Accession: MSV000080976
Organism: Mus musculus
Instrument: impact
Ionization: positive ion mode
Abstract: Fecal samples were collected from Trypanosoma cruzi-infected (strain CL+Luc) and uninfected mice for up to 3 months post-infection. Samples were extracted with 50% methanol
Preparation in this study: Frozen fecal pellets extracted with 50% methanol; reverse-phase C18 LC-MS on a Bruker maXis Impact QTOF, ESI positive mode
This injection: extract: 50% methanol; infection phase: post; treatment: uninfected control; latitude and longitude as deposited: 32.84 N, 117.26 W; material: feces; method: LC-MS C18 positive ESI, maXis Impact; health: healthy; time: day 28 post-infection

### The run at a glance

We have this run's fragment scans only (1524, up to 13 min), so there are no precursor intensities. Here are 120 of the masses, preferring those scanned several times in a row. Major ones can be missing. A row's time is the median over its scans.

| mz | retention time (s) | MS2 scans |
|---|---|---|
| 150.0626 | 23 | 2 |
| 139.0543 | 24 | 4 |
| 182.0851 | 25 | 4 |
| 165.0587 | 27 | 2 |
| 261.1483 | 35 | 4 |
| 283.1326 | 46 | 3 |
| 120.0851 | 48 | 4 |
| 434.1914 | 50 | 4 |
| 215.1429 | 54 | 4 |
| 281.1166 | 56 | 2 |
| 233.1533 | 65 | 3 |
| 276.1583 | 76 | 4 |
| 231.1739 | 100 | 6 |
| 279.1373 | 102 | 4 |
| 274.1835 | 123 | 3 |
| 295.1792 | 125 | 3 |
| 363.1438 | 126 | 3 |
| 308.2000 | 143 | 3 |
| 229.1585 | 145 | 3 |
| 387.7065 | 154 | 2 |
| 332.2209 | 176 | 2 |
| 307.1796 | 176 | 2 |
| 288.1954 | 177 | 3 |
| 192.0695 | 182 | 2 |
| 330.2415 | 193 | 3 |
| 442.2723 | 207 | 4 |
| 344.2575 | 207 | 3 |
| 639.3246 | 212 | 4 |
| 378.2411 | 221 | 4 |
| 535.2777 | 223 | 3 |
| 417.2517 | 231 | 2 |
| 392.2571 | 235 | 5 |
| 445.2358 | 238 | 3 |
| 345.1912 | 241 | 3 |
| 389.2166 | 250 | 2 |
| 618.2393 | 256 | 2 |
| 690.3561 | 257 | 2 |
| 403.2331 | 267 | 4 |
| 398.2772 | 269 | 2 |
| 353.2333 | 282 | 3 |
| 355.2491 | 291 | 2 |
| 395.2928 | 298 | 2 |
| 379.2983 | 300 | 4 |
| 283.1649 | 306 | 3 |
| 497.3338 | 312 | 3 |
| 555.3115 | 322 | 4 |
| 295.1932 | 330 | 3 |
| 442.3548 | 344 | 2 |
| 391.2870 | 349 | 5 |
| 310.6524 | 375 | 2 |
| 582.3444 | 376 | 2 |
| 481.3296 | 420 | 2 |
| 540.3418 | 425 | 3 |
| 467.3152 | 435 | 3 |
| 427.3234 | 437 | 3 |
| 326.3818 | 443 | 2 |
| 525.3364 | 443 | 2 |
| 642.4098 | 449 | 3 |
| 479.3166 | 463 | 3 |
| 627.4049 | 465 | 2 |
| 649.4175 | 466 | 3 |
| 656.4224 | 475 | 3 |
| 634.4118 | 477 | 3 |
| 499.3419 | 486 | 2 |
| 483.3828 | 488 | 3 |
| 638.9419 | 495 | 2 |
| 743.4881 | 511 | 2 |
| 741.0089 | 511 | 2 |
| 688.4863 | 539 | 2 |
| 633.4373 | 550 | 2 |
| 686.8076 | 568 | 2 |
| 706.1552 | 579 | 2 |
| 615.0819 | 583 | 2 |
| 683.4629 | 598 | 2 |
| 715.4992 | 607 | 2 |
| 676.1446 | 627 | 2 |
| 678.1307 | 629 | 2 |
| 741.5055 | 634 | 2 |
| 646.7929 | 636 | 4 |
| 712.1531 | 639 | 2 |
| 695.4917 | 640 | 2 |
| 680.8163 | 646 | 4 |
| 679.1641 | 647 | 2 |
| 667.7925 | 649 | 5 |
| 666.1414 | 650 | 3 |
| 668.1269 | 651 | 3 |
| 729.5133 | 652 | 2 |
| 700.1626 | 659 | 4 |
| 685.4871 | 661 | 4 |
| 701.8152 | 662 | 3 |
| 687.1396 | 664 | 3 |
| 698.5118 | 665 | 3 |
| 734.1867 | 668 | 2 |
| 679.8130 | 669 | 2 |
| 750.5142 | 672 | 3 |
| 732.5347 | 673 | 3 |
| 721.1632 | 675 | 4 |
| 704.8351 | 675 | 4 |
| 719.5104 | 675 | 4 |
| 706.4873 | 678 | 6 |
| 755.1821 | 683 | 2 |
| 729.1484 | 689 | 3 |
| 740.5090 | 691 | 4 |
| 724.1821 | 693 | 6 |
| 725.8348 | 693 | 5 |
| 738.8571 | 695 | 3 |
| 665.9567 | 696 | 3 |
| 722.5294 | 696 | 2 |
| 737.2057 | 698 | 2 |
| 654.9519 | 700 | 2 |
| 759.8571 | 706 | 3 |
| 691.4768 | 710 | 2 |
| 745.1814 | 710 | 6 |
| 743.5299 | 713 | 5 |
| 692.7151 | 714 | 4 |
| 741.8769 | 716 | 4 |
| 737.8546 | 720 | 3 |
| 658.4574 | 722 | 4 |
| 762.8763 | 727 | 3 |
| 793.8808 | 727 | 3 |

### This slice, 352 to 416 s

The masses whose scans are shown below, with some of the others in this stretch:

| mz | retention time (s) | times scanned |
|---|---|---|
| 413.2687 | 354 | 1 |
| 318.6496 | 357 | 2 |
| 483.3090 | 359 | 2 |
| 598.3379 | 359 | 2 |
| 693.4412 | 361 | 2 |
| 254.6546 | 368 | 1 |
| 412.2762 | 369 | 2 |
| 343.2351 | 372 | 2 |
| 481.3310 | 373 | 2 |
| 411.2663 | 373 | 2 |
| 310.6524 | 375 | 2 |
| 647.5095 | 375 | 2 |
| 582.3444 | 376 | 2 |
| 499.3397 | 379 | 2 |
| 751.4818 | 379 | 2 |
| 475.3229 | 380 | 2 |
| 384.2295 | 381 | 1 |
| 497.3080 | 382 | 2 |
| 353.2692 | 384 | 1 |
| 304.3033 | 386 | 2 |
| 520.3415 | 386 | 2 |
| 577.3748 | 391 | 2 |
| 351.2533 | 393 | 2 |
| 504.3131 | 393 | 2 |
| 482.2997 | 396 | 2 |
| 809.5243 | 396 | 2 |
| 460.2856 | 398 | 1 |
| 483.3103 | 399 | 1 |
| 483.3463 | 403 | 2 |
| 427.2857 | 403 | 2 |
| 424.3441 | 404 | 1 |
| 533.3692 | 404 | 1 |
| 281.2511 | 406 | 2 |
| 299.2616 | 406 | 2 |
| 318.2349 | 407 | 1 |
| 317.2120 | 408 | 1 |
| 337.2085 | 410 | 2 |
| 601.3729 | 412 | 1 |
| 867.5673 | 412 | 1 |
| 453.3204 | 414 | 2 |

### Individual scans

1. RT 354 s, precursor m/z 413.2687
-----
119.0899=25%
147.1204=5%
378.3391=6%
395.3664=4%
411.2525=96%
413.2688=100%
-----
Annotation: The ion is C24H38NaO4+. This scan alone may not settle the call.

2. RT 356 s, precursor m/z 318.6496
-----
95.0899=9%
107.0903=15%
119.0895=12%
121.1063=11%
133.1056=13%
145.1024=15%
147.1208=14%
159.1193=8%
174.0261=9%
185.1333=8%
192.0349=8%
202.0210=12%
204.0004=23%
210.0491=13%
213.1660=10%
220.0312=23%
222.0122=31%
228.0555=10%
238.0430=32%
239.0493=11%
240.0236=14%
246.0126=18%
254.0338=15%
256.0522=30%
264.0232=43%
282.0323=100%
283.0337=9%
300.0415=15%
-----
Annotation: No confident match or formula.

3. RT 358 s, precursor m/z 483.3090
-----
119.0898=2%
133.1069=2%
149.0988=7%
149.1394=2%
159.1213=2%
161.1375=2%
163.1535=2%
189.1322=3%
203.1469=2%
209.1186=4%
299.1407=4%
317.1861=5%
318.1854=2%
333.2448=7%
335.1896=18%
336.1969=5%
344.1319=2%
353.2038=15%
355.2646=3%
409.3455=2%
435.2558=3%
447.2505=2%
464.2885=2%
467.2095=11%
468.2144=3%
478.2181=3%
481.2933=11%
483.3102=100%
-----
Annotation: Unknown.

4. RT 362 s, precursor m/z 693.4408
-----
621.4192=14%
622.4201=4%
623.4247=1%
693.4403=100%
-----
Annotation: Ion C33H66NaO13+, likely [M+Na]+ of C33H66O13; structure open. Another ion of the same compound would help confirm this.

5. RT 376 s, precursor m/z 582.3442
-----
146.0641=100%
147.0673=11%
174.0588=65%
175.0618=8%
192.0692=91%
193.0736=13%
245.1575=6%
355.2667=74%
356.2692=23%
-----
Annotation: The ion is C34H48NO7+. This scan alone may not settle the call. Some main peaks are unassigned, so the spectrum may be mixed.

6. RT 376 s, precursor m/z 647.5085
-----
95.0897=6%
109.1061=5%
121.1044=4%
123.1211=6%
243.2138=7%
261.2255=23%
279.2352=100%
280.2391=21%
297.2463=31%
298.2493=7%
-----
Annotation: Best ion formula, uncertain: C36H71O9+.
Peak assignments: 243.2138: C18H27+ | 279.2352: C18H31O2+ | 297.2463: C18H33O3+

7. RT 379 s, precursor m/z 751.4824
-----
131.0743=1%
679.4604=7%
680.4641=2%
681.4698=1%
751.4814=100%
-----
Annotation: Best ion formula, uncertain: C36H72NaO14+. Another ion of the same compound would help confirm this.

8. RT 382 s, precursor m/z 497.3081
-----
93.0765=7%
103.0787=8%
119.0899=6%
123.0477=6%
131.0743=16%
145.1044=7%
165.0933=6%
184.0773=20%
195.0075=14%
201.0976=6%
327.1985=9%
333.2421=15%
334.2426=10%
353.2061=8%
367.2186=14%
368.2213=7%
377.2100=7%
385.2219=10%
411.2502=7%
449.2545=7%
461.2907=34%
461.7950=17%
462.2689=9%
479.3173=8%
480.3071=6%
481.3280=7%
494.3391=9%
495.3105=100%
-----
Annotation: Losses from the precursor: 2 H2O to 461.2907.

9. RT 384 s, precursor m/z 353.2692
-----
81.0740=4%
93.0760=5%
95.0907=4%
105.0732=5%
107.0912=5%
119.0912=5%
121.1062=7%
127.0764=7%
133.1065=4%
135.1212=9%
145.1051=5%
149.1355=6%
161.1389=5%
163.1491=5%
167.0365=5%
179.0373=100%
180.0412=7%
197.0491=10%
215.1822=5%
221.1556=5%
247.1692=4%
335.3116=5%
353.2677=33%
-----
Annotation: Best ion formula, uncertain: C21H37O4+. This scan alone may not settle the call. Some main peaks are unassigned, so the spectrum may be mixed.

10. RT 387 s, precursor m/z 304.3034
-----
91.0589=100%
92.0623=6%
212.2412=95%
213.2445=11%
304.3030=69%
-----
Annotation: Best ion formula, uncertain: C21H38N+. This scan alone may not settle the call. Some main peaks are unassigned, so the spectrum may be mixed.

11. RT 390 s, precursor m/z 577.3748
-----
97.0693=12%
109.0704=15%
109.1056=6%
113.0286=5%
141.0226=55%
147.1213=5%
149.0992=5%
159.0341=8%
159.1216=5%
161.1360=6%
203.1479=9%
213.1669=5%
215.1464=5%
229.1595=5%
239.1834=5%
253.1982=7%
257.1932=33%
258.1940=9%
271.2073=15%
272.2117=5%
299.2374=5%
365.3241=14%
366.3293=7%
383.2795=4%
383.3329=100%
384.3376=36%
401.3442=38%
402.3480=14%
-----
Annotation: Ion C33H53O8+, likely [M+H]+ of C33H52O8; structure open.
Peak assignments: 213.1669: C16H21+ | 229.1595: C16H21O+ | 253.1982: C19H25+ | 257.1932: C18H25O+ | 271.2073: C19H27O+ | 299.2374: C21H31O+ | 365.3241: C27H41+ | 383.2795: C22H39O5+ | 383.3329: C27H43O+ | 401.3442: C27H45O2+

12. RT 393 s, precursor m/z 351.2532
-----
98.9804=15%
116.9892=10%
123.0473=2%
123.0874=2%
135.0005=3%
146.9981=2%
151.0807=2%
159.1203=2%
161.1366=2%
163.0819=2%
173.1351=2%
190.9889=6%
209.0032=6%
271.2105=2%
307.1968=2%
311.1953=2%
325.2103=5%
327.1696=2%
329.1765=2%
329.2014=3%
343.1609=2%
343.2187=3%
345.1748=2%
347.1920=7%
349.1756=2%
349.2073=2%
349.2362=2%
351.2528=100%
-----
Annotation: Best ion formula, uncertain: C19H36NaO4+. Another ion of the same compound would help confirm this.

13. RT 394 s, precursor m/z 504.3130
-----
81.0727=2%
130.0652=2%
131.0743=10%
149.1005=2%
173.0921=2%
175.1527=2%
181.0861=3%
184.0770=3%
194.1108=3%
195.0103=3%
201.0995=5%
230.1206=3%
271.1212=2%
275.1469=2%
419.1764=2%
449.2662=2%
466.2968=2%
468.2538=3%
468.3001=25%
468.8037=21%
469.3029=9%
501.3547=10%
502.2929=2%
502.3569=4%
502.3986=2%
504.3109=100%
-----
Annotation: Best ion formula, uncertain: C25H47NO7P+. Possibly formed in the source.

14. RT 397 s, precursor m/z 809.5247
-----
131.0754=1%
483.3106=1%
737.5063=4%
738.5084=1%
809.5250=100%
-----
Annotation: Ion C39H78NaO15+, likely [M+Na]+ of C39H78O15; structure open. Another ion of the same compound would help confirm this.

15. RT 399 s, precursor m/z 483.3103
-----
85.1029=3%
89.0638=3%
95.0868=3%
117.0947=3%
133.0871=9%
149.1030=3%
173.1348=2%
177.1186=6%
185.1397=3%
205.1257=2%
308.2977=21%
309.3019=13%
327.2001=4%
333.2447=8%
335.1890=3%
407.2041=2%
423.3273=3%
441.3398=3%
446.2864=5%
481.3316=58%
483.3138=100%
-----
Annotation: The ion is C28H44NaO5+. Another ion of the same compound would help confirm this.

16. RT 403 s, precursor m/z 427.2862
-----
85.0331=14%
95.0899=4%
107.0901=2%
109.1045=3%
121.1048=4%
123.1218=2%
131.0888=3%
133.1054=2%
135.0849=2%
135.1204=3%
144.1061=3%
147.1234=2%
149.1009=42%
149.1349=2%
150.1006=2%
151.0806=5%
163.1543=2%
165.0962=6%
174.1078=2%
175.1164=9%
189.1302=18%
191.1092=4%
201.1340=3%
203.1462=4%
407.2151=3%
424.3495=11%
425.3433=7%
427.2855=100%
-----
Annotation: Best ion formula, uncertain: C25H40NaO4+. Another ion of the same compound would help confirm this.

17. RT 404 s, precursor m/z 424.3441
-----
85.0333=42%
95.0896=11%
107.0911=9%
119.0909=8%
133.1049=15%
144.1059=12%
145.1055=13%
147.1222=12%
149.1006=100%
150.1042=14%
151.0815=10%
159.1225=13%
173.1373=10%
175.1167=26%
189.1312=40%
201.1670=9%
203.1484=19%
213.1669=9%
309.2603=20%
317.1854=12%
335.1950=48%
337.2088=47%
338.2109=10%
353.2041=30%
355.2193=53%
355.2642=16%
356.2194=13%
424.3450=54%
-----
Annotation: Best ion formula, uncertain: C25H46NO4+. This scan alone may not settle the call. Some main peaks are unassigned, so the spectrum may be mixed.

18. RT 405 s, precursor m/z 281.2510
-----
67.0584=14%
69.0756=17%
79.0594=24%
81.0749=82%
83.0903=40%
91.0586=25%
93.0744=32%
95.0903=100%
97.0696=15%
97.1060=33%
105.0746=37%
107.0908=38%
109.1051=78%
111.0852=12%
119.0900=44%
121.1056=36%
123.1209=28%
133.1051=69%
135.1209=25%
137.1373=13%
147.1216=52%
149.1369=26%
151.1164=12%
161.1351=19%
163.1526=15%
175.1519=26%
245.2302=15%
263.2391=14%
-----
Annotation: The ion is C18H33O2+. Some main peaks are unassigned, so the spectrum may be mixed.

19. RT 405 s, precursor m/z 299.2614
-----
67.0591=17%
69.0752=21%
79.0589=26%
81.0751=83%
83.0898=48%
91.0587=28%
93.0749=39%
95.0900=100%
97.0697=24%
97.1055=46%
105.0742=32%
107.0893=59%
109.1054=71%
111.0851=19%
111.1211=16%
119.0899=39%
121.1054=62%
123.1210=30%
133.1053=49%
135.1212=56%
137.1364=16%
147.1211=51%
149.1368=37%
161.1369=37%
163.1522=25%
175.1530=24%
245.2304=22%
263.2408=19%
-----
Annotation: Best ion formula, uncertain: C18H35O3+. This scan alone may not settle the call. Some main peaks are unassigned, so the spectrum may be mixed.

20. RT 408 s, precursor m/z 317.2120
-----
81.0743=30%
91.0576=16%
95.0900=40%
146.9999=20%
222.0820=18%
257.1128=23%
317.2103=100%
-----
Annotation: The ion is C20H29O3+. This scan alone may not settle the call. Some main peaks are unassigned, so the spectrum may be mixed.

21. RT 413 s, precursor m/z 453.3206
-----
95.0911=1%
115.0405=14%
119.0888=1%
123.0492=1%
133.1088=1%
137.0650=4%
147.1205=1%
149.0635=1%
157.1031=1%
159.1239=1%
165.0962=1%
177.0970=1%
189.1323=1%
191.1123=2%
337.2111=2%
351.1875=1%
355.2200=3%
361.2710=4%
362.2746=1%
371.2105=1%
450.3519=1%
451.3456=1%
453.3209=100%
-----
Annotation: Ion C24H46NaO6+, likely [M+Na]+ of C24H46O6; structure open. This scan alone may not settle the call.
Peak assignments: 115.0405: C5H7O3+ | 157.1031: C12H13+ | 361.2710: C21H38NaO3+ loss of C3H8O3 | 453.3209: C24H46NaO6+ (precursor)

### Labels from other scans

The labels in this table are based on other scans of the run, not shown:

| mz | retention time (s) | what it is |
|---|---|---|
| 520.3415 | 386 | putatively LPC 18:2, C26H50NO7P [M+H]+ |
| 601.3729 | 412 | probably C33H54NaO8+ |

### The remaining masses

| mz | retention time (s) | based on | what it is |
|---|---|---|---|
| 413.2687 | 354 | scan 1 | probably C24H38NaO4+ |
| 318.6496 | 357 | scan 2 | unlabelled |
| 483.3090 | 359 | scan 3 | unlabelled |
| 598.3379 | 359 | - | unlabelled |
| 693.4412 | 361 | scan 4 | probably C33H66O13 [M+Na]+ |
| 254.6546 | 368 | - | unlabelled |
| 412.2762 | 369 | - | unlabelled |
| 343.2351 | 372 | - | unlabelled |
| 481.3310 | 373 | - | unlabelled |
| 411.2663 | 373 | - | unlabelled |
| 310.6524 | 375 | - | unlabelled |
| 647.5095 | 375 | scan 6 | tentatively C36H71O9+ |
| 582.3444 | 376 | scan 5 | probably C34H48NO7+ (the spectrum may be mixed) |
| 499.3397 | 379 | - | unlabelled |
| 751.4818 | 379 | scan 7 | tentatively C36H72NaO14+ |
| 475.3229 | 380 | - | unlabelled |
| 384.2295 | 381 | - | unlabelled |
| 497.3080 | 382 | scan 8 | unlabelled |
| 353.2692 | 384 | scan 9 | tentatively C21H37O4+ (the spectrum may be mixed) |
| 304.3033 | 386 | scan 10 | tentatively C21H38N+ (the spectrum may be mixed) |
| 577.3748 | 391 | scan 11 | probably C33H52O8 [M+H]+ |
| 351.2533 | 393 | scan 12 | tentatively C19H36NaO4+ |
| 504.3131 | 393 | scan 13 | tentatively C25H47NO7P+ |
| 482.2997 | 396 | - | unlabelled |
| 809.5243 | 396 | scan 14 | probably C39H78O15 [M+Na]+ |
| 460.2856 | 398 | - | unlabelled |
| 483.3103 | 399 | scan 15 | probably C28H44NaO5+ |
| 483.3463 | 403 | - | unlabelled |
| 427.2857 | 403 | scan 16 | tentatively C25H40NaO4+ |
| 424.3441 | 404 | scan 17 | tentatively C25H46NO4+ (the spectrum may be mixed) |
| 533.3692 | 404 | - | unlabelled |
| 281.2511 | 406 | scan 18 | probably C18H33O2+ (the spectrum may be mixed) |
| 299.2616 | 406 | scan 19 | tentatively C18H35O3+ (the spectrum may be mixed) |
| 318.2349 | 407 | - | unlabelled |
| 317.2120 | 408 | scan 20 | probably C20H29O3+ (the spectrum may be mixed) |
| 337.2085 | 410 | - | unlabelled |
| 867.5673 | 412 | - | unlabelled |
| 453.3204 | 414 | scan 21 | probably C24H46O6 [M+Na]+ |